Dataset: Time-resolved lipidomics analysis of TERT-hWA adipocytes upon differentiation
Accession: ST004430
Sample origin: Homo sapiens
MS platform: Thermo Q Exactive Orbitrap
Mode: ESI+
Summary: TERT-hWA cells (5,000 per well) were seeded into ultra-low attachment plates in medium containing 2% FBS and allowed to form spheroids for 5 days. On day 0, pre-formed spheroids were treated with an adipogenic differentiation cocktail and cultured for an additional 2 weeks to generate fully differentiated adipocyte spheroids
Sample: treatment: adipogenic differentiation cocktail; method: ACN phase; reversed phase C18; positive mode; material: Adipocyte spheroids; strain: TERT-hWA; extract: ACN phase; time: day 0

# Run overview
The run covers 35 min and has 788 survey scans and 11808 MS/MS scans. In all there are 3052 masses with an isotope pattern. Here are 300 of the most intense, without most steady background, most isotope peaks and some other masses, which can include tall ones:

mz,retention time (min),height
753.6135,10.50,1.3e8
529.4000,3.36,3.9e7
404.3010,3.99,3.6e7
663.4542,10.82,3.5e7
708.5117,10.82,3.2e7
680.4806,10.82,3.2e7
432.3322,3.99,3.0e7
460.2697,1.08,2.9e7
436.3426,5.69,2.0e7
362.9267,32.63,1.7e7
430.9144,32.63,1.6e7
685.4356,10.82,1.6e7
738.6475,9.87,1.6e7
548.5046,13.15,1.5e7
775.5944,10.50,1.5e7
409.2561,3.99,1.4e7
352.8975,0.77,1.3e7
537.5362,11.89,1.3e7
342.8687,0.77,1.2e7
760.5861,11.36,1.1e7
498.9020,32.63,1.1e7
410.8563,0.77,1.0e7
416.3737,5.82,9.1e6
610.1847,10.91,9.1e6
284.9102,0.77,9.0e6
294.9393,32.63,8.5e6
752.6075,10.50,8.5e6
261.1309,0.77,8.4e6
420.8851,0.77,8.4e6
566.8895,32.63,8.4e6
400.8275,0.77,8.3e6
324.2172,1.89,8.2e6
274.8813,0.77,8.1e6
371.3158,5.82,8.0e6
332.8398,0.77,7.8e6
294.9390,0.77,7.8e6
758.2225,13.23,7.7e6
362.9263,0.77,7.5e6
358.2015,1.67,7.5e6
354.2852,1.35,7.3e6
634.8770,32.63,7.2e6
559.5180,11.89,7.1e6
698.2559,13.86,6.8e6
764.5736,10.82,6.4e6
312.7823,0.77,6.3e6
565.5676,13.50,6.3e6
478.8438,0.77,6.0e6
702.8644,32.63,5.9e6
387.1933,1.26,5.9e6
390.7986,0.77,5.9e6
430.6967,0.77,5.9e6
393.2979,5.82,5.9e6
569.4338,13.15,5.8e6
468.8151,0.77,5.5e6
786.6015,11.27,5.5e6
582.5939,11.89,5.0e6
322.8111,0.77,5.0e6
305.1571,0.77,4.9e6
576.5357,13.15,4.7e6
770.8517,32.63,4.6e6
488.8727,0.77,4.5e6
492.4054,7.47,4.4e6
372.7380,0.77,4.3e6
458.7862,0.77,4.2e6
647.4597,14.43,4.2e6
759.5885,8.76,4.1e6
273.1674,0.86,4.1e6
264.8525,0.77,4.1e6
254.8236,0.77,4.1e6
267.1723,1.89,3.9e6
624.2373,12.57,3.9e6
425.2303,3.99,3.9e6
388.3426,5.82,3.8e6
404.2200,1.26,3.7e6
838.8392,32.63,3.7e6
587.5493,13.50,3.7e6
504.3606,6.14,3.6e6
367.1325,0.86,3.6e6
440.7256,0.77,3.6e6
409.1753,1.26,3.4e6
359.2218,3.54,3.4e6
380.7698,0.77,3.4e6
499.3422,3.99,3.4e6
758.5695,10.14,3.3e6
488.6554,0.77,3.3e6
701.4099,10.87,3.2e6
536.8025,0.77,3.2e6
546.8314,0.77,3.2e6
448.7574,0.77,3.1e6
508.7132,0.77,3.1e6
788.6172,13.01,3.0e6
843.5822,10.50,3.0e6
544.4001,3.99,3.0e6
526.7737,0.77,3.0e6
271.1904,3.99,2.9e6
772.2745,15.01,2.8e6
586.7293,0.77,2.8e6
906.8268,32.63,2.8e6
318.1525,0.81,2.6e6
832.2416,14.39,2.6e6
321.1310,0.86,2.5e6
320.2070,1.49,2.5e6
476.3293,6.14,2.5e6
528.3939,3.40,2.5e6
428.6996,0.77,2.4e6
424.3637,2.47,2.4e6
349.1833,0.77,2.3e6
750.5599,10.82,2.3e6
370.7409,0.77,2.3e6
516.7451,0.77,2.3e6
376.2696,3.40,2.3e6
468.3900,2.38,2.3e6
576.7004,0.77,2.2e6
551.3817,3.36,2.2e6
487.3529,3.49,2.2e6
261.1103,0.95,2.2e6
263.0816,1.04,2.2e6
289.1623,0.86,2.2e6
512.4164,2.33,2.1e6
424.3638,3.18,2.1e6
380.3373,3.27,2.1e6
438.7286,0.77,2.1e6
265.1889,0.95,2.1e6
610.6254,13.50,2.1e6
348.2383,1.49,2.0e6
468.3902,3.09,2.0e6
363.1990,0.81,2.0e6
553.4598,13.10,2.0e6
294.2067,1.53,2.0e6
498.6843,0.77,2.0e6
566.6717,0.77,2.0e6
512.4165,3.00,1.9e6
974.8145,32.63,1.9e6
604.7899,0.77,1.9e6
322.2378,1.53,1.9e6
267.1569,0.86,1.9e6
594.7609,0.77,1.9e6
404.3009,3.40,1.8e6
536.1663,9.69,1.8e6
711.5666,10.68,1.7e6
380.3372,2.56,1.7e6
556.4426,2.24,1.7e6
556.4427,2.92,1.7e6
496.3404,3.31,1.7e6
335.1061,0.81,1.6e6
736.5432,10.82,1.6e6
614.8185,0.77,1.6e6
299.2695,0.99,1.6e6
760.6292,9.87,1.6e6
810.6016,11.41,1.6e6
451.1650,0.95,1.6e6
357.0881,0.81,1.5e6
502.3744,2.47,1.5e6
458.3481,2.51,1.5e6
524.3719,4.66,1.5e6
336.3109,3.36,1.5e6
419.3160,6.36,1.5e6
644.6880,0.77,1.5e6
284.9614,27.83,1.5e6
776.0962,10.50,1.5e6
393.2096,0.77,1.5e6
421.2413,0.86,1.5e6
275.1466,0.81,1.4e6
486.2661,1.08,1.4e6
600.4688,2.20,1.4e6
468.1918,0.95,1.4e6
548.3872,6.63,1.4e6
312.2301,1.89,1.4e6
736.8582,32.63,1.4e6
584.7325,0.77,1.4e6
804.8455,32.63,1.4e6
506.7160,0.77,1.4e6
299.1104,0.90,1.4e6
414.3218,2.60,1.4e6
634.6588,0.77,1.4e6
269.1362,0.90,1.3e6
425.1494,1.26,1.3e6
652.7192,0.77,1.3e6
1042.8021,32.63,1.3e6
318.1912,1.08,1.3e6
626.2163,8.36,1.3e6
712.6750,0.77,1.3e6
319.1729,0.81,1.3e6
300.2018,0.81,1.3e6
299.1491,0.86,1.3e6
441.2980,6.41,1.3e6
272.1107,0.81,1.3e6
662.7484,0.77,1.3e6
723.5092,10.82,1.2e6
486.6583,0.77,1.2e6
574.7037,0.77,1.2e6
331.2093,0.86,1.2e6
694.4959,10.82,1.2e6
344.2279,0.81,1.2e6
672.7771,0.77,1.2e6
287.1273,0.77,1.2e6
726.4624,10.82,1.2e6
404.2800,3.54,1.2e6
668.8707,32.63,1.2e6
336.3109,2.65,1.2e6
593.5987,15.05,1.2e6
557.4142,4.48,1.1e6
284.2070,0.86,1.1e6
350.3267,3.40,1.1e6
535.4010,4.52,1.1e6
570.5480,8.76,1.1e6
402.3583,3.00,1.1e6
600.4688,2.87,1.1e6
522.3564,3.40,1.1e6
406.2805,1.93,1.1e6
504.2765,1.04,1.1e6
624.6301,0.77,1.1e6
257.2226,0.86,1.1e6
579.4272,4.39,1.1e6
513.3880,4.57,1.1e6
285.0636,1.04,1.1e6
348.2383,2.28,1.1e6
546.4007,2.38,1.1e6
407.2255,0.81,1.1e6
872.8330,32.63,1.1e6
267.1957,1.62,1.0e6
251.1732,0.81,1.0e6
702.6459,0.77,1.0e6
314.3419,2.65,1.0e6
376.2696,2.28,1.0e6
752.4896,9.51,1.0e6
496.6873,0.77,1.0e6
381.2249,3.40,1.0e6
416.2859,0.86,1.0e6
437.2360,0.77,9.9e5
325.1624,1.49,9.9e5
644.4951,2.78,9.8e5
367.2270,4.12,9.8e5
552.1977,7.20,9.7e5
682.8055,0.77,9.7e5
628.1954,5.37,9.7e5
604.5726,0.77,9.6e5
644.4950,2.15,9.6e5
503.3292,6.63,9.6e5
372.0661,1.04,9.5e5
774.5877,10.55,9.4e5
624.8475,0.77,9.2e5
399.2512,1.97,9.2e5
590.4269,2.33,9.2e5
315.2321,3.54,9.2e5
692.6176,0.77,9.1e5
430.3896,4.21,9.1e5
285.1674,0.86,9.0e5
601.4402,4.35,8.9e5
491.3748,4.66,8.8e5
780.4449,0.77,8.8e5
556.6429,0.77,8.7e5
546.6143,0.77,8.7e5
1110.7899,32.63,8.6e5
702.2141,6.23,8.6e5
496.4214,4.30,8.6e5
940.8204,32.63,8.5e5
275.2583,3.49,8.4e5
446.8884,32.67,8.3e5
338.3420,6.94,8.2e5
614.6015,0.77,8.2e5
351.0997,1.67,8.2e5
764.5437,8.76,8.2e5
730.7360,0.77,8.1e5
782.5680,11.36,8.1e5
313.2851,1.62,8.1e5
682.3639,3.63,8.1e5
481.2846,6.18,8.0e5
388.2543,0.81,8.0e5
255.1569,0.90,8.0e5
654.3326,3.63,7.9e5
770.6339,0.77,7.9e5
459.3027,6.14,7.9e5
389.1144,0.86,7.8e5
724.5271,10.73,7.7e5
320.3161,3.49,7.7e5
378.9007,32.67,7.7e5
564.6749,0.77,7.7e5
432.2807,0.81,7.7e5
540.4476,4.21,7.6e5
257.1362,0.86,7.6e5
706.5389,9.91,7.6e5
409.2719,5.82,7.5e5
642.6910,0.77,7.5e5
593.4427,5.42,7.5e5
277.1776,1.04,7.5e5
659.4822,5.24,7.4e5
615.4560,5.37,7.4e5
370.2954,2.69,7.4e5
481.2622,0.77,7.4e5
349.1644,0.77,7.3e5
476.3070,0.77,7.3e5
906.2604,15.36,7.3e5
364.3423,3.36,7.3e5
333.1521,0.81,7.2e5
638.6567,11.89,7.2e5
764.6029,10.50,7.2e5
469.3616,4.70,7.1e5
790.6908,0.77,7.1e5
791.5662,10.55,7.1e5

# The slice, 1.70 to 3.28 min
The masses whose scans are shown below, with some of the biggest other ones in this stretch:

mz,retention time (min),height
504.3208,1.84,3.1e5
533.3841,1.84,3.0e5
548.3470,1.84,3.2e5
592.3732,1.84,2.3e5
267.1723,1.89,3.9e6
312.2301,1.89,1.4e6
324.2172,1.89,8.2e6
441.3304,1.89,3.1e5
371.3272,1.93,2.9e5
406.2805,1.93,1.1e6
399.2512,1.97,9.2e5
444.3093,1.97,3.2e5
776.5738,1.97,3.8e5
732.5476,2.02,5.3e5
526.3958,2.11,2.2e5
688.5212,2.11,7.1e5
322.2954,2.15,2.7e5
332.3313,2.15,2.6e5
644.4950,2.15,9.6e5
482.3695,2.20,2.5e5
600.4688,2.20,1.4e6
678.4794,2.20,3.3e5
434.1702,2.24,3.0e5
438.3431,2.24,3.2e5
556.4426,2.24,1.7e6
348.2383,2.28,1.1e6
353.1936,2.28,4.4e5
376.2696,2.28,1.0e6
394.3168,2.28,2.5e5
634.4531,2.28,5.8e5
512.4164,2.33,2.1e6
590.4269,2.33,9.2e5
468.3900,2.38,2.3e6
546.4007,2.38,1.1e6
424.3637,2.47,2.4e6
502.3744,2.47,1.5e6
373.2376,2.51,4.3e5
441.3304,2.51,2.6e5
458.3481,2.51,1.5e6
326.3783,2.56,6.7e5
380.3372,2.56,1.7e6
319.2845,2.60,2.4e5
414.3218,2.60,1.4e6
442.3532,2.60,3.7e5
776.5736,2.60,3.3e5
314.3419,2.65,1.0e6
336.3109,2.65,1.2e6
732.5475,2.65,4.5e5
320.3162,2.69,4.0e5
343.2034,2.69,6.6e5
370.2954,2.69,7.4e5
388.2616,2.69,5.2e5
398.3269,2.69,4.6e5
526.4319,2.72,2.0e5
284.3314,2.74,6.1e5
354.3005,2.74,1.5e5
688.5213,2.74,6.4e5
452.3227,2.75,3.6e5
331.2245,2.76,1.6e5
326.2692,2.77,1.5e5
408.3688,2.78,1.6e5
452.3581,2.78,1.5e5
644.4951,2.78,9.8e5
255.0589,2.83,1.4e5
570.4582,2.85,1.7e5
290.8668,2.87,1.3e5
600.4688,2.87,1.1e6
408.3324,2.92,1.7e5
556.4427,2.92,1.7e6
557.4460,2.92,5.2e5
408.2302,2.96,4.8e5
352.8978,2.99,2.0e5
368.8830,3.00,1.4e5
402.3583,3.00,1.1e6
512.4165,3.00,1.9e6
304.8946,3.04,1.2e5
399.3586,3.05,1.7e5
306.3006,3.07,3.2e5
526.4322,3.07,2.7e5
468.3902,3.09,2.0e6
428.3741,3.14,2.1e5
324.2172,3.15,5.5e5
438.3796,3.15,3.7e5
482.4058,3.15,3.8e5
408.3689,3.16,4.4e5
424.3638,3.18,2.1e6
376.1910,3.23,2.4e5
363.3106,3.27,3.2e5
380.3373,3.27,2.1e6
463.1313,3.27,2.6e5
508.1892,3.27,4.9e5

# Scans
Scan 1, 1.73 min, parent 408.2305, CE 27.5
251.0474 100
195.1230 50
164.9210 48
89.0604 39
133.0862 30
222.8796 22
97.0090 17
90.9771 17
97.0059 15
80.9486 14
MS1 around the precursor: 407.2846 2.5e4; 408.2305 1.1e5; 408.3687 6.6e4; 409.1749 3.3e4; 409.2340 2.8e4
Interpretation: Low-mass fragments fit 133.0862 C6H13O3+, 89.0604 C4H9O2+. Possible markers: 133.0862 (polyethylene glycol unit), 89.0604 (polyethylene glycol unit). The spectrum may be mixed.

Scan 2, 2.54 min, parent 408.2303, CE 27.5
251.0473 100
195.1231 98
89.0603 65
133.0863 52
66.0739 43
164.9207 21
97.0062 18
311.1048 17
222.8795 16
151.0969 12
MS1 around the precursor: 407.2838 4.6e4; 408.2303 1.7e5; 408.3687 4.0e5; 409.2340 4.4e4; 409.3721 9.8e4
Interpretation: Low-mass fragments fit 151.0969 C6H15O4+, 133.0863 C6H13O3+, 89.0603 C4H9O2+. Possible markers: 133.0863 (polyethylene glycol unit), 89.0603 (polyethylene glycol unit). The spectrum may be mixed.

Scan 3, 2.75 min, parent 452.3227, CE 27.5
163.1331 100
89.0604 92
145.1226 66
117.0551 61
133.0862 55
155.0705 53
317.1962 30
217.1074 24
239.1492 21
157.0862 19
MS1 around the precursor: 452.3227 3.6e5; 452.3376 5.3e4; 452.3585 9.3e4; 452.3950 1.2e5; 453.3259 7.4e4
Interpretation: Likely Bis[2-(2-butoxyethoxy)ethyl] hexandioate, CCCCOCCOCCOC(=O)CCCCC(=O)OCCOCCOCCCC (C22H42O8, [M+NH4]+). Confidence 0.71.
Chance of each structure for C22H42O8 [M+NH4]+:
  Bis[2-(2-butoxyethoxy)ethyl] hexandioate, CCCCOCCOCCOC(=O)CCCCC(=O)OCCOCCOCCCC 71%
  none of these 29%

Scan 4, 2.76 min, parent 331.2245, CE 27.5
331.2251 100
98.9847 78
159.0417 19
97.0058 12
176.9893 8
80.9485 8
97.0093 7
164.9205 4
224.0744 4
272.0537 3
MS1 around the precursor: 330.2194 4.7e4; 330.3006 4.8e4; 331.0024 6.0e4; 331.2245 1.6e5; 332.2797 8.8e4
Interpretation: C19H32NaO3+; most likely C19H32O3 as [M+Na]+. No structure assigned. This ion alone may not settle the call. Confidence 0.87.

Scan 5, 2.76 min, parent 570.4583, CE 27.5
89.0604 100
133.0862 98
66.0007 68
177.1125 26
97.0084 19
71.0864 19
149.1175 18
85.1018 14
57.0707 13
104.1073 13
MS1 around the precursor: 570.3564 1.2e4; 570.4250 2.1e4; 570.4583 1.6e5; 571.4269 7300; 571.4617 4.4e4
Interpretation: Assigned ions: 133.0862 C6H13O3+, 89.0604 C4H9O2+. C29H64NO9+; most likely C29H60O9 as [M+NH4]+. No structure assigned. Confidence 0.85.
Chance of each structure for C29H60O9 [M+NH4]+:
  CCCCCCCCCCCCCOCCOCCOCCOCCOCCOCCOCCOCCO 42%
  CC(C)CCCCCCCCCCOCCOCCOCCOCCOCCOCCOCCOCCO 6%
  CCCCCCCCCCCC(C)OCCOCCOCCOCCOCCOCCOCCOCCO 5%
  none of these 47%

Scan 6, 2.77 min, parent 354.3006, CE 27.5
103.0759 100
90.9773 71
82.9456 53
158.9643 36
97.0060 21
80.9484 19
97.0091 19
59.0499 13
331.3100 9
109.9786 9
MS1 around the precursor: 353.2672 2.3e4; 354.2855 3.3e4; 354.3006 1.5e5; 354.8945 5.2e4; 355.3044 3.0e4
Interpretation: Best ion formula, uncertain: C21H40NO3+. A better scan would help confirm this. Some main peaks are unassigned, so the spectrum may be mixed.

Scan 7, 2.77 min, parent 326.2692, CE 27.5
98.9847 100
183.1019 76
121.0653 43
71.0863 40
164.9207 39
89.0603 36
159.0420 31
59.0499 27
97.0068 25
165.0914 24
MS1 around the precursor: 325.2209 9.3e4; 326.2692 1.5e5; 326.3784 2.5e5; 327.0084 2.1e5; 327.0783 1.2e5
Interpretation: C19H36NO3+; most likely C19H32O3 as [M+NH4]+. No structure assigned. Confidence 0.95. The spectrum may be mixed.
Chance of each structure for C19H32O3 [M+NH4]+:
  2-[2-[4-(2-methyloctan-2-yl)phenoxy]ethoxy]ethanol, CCCCCCC(C)(C)c1ccc(OCCOCCO)cc1 15%
  2-[2-(4-nonylphenoxy)ethoxy]ethanol, CCCCCCCCCc1ccc(OCCOCCO)cc1 7%
  2-[2-(4-nonan-2-ylphenoxy)ethoxy]ethanol, CCCCCCCC(C)c1ccc(OCCOCCO)cc1 3%
  none of these 75%

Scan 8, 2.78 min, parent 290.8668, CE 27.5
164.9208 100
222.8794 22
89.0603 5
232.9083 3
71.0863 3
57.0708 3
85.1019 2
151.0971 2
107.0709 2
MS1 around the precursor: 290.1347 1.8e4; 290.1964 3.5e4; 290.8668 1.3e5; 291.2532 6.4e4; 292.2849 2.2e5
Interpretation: Reads as inorganic or metal-containing ion. Confidence 0.80.

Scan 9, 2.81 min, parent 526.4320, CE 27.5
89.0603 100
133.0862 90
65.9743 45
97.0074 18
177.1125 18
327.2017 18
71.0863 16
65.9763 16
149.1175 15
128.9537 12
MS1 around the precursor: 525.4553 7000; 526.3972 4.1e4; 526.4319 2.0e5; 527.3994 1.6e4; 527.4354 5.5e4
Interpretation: C27H60NO8+; most likely C27H56O8 as [M+NH4]+. No structure assigned. Confidence 0.88.
Chance of each structure for C27H56O8 [M+NH4]+:
  CCCCCCCCCCCCCOCCOCCOCCOCCOCCOCCOCCO 26%
  CC(C)CCCCCCCCCCOCCOCCOCCOCCOCCOCCOCCO 7%
  CCCCCCCCCCCC(C)OCCOCCOCCOCCOCCOCCOCCO (in silico) 4%
  none of these 63%

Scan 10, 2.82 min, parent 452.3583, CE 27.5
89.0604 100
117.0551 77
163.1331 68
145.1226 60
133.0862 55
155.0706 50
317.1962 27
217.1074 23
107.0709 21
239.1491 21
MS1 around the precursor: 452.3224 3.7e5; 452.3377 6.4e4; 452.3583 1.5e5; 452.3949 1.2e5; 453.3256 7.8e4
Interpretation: Tentatively CCCCCCCOCCOCCOCCOCCOCCOC(=O)CCCCC or a related isomer (C23H46O7, [M+NH4]+). Confidence 0.51. The spectrum may be mixed.

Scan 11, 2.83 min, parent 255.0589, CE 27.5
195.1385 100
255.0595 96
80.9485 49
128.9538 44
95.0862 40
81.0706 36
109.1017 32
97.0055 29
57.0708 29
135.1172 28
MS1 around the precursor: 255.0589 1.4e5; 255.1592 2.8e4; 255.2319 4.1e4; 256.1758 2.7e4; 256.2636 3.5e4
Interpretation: Unassigned.

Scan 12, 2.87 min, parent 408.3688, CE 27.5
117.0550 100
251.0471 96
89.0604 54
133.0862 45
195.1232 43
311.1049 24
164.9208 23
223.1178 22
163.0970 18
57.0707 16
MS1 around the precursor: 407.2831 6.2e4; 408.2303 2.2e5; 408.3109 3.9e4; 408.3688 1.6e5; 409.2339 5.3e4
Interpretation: Best ion formula, uncertain: C22H50NO5+. The call may need more than this one scan. Confidence 0.73. The spectrum may be mixed.
Chance of each structure for C22H46O5 [M+NH4]+:
  2-[2-[2-(2-tetradecoxyethoxy)ethoxy]ethoxy]ethanol, CCCCCCCCCCCCCCOCCOCCOCCOCCO 19%
  none of these 81%

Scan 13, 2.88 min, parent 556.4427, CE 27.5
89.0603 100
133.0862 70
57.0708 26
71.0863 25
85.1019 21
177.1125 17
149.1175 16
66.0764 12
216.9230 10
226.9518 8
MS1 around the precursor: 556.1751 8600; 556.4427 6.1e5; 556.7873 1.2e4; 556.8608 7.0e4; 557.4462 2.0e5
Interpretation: Likely Octaethylene glycol monododecyl ether, CCCCCCCCCCCCOCCOCCOCCOCCOCCOCCOCCOCCO or a close isomer (C28H58O9, [M+NH4]+). Confidence 0.72.

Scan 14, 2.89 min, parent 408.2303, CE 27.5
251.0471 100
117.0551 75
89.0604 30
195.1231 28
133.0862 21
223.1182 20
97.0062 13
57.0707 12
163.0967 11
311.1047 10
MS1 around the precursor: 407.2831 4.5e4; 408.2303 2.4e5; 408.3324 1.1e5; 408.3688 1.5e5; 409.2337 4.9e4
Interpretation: Low-mass fragments fit 163.0967 C7H15O4+, 133.0862 C6H13O3+, 117.0551 C5H9O3+, 89.0604 C4H9O2+. Possible markers: 133.0862 (polyethylene glycol unit), 89.0604 (polyethylene glycol unit). The spectrum may be mixed.

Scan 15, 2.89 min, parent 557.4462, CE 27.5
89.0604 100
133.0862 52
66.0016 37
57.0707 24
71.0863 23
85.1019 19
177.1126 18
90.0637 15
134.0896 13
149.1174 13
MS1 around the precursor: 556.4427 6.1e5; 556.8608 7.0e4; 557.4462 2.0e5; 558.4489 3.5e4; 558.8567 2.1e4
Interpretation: C28H62NO9+; most likely C28H58O9 as [M+NH4]+. No structure assigned. The selected precursor is its M+1 isotope peak. Confidence 0.93.

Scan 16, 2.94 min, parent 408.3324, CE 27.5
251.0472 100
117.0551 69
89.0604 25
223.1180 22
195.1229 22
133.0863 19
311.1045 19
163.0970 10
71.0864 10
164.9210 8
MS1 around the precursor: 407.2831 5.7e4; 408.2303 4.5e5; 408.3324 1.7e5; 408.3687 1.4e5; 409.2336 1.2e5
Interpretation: C21H46NO6+; most likely C21H42O6 as [M+NH4]+. No structure assigned. Confidence 0.81. The spectrum may be mixed.
Chance of each structure for C21H42O6 [M+NH4]+:
  methyl 2-[2-[2-(2-dodecoxyethoxy)ethoxy]ethoxy]acetate, CCCCCCCCCCCCOCCOCCOCCOCC(=O)OC 43%
  none of these 57%

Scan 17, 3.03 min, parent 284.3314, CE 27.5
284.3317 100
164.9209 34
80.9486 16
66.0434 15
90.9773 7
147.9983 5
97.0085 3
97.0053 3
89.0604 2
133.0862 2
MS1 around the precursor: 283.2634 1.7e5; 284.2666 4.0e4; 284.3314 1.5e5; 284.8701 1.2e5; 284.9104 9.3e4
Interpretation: Unknown. The spectrum may be mixed.

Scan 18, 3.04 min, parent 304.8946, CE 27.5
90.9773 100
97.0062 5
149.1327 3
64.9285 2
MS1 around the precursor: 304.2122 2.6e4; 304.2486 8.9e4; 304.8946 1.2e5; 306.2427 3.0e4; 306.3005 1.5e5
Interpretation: Reads as inorganic or metal-containing ion. Confidence 0.65.

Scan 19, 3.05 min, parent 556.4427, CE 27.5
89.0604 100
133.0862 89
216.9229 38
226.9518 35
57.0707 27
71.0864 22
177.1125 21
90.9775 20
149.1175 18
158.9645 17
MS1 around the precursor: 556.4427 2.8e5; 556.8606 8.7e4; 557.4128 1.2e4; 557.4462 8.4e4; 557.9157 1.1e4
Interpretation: Likely Octaethylene glycol monododecyl ether, CCCCCCCCCCCCOCCOCCOCCOCCOCCOCCOCCOCCO or a close isomer (C28H58O9, [M+NH4]+). Confidence 0.75.

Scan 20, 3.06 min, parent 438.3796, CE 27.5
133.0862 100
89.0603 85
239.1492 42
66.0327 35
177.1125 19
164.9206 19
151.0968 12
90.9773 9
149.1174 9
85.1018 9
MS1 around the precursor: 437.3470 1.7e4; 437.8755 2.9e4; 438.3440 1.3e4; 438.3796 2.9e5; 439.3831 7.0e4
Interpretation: C23H52NO6+; most likely C23H48O6 as [M+NH4]+. No structure assigned. Confidence 0.86.
Chance of each structure for C23H48O6 [M+NH4]+:
  2-[2-[2-[2-(2-tridecoxyethoxy)ethoxy]ethoxy]ethoxy]ethanol, CCCCCCCCCCCCCOCCOCCOCCOCCOCCO 13%
  CCCCCCCCCCCC(C)OCCOCCOCCOCCOCCO (in silico) 8%
  CCCCCCCC(CCCCC)OCCOCCOCCOCCOCCO 3%
  none of these 76%

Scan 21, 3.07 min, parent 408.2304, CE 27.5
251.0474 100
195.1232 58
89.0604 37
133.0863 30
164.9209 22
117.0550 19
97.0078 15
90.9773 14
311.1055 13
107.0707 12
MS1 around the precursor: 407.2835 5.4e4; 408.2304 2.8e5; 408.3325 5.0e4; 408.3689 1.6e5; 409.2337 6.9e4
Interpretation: Low-mass fragments fit 133.0863 C6H13O3+, 117.0550 C5H9O3+, 107.0707 C4H11O3+, 89.0604 C4H9O2+. Possible markers: 133.0863 (polyethylene glycol unit), 89.0604 (polyethylene glycol unit). The spectrum may be mixed.

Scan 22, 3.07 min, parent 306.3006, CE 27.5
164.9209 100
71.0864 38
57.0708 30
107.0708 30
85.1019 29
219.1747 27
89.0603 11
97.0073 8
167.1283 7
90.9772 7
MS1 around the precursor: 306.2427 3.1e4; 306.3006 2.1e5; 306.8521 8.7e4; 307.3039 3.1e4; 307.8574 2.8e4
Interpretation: C17H40NO3+; most likely C17H36O3 as [M+NH4]+. No structure assigned. Confidence 0.82.
Chance of each structure for C17H36O3 [M+NH4]+:
  2-(2-tridecoxyethoxy)ethanol, CCCCCCCCCCCCCOCCOCCO 22%
  2-[2-(11-methyldodecoxy)ethoxy]ethanol, CC(C)CCCCCCCCCCOCCOCCO 4%
  none of these 74%

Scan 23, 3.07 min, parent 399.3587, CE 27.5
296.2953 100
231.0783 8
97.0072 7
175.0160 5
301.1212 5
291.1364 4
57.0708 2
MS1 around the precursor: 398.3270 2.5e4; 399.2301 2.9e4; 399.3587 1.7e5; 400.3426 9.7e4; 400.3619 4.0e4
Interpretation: Likely pendecamaine, CCCCCCCCCCCCCCCC(=O)NCCC[N+](C)(C)CC(=O)[O-] or a close isomer (C23H46N2O3, [M+H]+). Confidence 0.81.

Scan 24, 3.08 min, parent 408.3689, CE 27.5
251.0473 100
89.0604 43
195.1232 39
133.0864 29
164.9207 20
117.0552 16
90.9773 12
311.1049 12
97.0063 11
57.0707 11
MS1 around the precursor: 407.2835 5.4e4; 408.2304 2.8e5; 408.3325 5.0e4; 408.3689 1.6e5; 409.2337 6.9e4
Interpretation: Best ion formula, uncertain: C22H50NO5+. Some main peaks are unassigned, so the spectrum may be mixed. The spectrum may be mixed.

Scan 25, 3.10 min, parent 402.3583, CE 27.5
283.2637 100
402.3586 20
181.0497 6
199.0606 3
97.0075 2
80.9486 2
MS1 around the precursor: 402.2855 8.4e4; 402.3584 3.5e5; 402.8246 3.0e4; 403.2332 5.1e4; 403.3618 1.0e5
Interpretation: Best ion formula, uncertain: C23H48NO4+. Confidence 0.51.

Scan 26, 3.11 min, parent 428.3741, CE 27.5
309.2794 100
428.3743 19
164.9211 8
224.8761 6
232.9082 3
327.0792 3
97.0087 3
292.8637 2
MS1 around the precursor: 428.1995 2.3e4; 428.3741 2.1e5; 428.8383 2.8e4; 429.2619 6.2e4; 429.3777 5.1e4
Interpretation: C25H50NO4+; most likely C25H50NO4 as [M]+. No structure assigned. Confidence 0.71.

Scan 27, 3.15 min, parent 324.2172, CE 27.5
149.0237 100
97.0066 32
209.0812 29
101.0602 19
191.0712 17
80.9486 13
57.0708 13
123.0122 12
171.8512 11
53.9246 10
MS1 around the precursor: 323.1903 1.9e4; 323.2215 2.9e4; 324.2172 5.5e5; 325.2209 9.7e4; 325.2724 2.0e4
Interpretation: C18H30NO4+; most likely C18H26O4 as [M+NH4]+. No structure assigned. A better scan would help confirm this. Confidence 0.88.

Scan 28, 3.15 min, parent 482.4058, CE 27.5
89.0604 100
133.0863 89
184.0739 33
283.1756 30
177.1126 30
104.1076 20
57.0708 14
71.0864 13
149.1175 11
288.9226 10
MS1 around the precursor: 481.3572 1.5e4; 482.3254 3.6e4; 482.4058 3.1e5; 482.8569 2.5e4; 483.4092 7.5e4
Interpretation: Low-mass fragments fit 149.1175 C7H17O3+, 133.0863 C6H13O3+, 104.1076 C5H14NO+, 89.0604 C4H9O2+. Possible markers: 133.0863 (polyethylene glycol unit), 104.1076 (choline), 89.0604 (polyethylene glycol unit).

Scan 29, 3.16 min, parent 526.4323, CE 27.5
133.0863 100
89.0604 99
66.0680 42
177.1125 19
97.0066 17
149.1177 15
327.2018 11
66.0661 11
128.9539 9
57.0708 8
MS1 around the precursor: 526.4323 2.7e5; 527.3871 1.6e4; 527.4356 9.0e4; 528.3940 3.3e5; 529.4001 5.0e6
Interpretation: C27H60NO8+; most likely C27H56O8 as [M+NH4]+. No structure assigned. Confidence 0.89.
Chance of each structure for C27H56O8 [M+NH4]+:
  CCCCCCCCCCCCCOCCOCCOCCOCCOCCOCCOCCO 27%
  CC(C)CCCCCCCCCCOCCOCCOCCOCCOCCOCCOCCO 7%
  CCCCCCCCCCCC(C)OCCOCCOCCOCCOCCOCCOCCO (in silico) 4%
  none of these 62%

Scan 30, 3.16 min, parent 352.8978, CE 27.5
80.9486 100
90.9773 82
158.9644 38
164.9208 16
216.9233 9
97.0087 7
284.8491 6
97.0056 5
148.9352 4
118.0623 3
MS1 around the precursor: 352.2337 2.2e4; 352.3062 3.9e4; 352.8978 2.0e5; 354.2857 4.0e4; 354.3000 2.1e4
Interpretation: Reads as inorganic or metal-containing ion. Confidence 0.80.

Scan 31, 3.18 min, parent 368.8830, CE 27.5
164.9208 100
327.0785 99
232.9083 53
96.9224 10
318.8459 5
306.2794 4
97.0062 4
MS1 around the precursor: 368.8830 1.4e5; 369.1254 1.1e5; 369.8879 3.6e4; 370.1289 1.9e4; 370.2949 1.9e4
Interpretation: Reads as inorganic or metal-containing ion. Confidence 0.80. The spectrum may be mixed.

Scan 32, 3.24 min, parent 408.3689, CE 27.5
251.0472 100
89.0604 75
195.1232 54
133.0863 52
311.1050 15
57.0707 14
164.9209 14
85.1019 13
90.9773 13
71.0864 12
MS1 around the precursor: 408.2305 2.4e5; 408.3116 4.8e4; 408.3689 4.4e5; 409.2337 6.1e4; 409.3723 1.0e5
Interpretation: Best ion formula, uncertain: C22H50NO5+. Confidence 0.64.
Chance of each structure for C22H46O5 [M+NH4]+:
  2-[2-[2-(2-tetradecoxyethoxy)ethoxy]ethoxy]ethanol, CCCCCCCCCCCCCCOCCOCCOCCOCCO 39%
  CCCCCCCCCCCCC(C)OCCOCCOCCOCCO (in silico) 3%
  none of these 58%

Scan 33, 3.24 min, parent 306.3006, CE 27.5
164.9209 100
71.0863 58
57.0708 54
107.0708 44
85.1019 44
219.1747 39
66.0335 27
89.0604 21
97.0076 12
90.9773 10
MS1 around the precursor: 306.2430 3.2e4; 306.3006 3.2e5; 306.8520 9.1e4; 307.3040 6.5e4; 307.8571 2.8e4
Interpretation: C17H40NO3+; most likely C17H36O3 as [M+NH4]+. No structure assigned. Confidence 0.81.
Chance of each structure for C17H36O3 [M+NH4]+:
  2-(2-tridecoxyethoxy)ethanol, CCCCCCCCCCCCCOCCOCCO 22%
  2-[2-(11-methyldodecoxy)ethoxy]ethanol, CC(C)CCCCCCCCCCOCCOCCO 4%
  none of these 74%

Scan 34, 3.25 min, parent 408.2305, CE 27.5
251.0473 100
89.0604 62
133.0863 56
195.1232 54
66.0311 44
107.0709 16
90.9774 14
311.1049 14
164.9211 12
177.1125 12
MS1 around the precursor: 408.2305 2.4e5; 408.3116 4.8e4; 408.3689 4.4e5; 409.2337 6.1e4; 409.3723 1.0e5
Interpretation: Low-mass fragments fit 133.0863 C6H13O3+, 107.0709 C4H11O3+, 89.0604 C4H9O2+. Possible markers: 133.0863 (polyethylene glycol unit), 89.0604 (polyethylene glycol unit). The spectrum may be mixed.

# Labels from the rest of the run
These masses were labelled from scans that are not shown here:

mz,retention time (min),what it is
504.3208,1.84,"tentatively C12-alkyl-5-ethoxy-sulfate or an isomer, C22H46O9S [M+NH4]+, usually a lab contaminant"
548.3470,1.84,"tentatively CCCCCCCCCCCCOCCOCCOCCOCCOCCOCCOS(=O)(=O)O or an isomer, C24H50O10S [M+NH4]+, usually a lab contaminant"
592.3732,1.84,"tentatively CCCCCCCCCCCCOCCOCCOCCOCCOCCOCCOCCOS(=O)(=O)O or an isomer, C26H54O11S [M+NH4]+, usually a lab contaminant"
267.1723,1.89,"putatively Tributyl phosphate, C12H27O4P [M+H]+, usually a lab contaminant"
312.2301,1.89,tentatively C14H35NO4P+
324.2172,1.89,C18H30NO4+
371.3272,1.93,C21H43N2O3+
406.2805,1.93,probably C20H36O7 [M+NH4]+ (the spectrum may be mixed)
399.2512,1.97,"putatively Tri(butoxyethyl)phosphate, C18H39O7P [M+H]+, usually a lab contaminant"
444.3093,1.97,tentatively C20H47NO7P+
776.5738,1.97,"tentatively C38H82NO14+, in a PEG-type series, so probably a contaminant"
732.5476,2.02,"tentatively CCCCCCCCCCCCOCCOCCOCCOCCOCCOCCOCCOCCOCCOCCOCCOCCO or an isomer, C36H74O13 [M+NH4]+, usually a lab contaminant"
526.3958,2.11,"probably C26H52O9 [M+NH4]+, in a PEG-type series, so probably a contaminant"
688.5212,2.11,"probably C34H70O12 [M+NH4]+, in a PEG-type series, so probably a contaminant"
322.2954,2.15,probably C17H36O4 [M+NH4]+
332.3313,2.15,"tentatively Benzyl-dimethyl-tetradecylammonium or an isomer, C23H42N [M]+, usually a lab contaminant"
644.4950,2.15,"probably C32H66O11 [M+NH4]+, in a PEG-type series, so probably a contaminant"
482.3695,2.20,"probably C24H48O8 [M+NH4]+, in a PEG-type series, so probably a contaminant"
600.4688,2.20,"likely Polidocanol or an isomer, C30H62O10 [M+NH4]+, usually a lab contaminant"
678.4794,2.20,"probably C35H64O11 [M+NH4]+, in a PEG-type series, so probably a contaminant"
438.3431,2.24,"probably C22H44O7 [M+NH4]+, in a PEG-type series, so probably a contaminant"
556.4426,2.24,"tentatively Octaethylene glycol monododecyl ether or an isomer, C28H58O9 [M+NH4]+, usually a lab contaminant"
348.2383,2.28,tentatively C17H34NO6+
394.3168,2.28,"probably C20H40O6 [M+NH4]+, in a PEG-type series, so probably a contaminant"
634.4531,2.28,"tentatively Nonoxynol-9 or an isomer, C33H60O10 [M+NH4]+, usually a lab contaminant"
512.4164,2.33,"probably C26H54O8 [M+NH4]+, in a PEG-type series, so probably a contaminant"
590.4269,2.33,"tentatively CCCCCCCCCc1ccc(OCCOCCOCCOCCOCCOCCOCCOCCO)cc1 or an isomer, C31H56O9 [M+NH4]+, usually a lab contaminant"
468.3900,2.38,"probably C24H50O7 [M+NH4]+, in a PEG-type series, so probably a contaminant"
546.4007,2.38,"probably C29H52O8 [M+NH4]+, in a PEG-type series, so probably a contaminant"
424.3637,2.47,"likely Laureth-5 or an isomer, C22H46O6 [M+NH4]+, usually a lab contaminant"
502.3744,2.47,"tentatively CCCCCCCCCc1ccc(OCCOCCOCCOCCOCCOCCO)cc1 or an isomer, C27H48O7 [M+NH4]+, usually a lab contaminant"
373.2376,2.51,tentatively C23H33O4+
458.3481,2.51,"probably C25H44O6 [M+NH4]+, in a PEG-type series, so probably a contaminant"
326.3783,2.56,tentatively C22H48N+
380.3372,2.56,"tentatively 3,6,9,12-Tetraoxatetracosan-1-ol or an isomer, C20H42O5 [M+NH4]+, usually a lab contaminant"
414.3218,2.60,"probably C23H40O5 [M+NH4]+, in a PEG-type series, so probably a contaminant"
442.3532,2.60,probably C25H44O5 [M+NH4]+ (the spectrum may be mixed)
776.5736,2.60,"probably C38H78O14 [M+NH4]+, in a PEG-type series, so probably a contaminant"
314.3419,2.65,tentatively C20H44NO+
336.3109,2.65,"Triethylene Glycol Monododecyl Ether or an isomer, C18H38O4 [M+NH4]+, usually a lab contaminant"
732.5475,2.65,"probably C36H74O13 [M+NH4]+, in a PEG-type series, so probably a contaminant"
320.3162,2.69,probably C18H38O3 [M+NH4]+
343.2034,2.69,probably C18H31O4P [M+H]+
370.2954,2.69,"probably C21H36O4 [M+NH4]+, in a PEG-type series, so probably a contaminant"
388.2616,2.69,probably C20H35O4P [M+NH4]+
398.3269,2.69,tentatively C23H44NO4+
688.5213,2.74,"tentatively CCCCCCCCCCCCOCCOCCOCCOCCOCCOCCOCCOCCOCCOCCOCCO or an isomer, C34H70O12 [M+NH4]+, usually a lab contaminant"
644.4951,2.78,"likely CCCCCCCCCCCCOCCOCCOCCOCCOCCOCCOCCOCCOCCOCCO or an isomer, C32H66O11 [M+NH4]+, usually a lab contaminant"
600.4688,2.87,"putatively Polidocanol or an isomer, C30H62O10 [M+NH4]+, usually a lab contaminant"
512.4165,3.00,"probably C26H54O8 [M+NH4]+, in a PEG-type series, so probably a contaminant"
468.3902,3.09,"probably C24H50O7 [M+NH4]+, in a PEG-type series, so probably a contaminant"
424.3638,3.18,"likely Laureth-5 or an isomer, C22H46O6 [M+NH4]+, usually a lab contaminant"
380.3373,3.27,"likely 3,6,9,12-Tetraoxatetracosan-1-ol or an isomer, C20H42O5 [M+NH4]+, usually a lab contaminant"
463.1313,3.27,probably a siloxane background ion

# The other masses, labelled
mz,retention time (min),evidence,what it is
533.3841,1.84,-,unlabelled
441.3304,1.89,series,"probably an ethoxylated polymer, one of a series 44.026 Da apart in neutral mass"
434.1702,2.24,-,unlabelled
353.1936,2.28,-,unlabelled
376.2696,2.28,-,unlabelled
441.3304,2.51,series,"probably an ethoxylated polymer, one of a series 44.026 Da apart in neutral mass"
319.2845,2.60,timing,"probably [M+H]+ of the molecule that gives 336.3109 (Triethylene Glycol Monododecyl Ether or an isomer), usually a lab contaminant"
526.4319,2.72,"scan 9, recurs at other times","probably C27H56O8 [M+NH4]+ (perhaps background, or a peak's tail)"
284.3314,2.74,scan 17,unlabelled
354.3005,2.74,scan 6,tentatively C21H40NO3+ (the spectrum may be mixed)
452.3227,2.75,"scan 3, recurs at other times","likely Bis[2-(2-butoxyethoxy)ethyl] hexandioate, C22H42O8 [M+NH4]+, usually a lab contaminant (perhaps background, or a peak's tail)"
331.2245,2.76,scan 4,probably C19H32O3 [M+Na]+
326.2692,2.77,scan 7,probably C19H32O3 [M+NH4]+ (the spectrum may be mixed)
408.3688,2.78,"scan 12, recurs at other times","tentatively C22H50NO5+ (the spectrum may be mixed) (perhaps background, or a peak's tail)"
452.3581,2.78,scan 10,"tentatively CCCCCCCOCCOCCOCCOCCOCCOC(=O)CCCCC or an isomer, C23H46O7 [M+NH4]+ (the spectrum may be mixed), usually a lab contaminant"
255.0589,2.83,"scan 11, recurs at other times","unlabelled (perhaps background, or a peak's tail)"
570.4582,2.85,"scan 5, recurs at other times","probably C29H60O9 [M+NH4]+ (perhaps background, or a peak's tail)"
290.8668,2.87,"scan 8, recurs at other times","probably an inorganic or metal-containing ion (perhaps background, or a peak's tail)"
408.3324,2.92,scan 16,"probably C21H42O6 [M+NH4]+ (the spectrum may be mixed), in a PEG-type series, so probably a contaminant"
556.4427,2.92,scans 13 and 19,"likely Octaethylene glycol monododecyl ether or an isomer, C28H58O9 [M+NH4]+, usually a lab contaminant"
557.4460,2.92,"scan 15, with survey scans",probably an isotope peak of 556.4427
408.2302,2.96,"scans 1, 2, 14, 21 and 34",unlabelled
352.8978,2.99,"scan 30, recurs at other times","probably an inorganic or metal-containing ion (perhaps background, or a peak's tail)"
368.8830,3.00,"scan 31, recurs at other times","probably an inorganic or metal-containing ion (perhaps background, or a peak's tail)"
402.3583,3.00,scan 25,tentatively C23H48NO4+
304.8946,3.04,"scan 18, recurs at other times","probably an inorganic or metal-containing ion (perhaps background, or a peak's tail)"
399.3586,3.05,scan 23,"likely pendecamaine or an isomer, C23H46N2O3 [M+H]+, usually a lab contaminant"
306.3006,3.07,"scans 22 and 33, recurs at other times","probably C17H36O3 [M+NH4]+ (perhaps background, or a peak's tail)"
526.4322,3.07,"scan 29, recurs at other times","probably C27H56O8 [M+NH4]+ (perhaps background, or a peak's tail)"
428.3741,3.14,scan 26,probably C25H50NO4 [M]+
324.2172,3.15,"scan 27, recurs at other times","probably C18H26O4 [M+NH4]+ (perhaps background, or a peak's tail)"
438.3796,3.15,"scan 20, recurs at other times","probably C23H48O6 [M+NH4]+ (perhaps background, or a peak's tail)"
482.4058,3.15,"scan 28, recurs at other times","unlabelled (perhaps background, or a peak's tail)"
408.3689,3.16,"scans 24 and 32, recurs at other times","tentatively C22H50NO5+ (the spectrum may be mixed) (perhaps background, or a peak's tail)"
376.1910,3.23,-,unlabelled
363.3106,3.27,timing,"probably [M+H]+ of the molecule that gives 380.3373 (likely 3,6,9,12-Tetraoxatetracosan-1-ol or an isomer), usually a lab contaminant"
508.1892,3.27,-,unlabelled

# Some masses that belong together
- At 2.65 min, 2 masses probably come from one molecule, Triethylene Glycol Monododecyl Ether or an isomer (C18H38O4), usually a lab contaminant: 336.3109 [M+NH4]+ and 319.2845 [M+H]+.
- At 3.27 min, 2 masses probably come from one molecule, likely 3,6,9,12-Tetraoxatetracosan-1-ol or an isomer (C20H42O5), usually a lab contaminant: 380.3373 [M+NH4]+ and 363.3106 [M+H]+.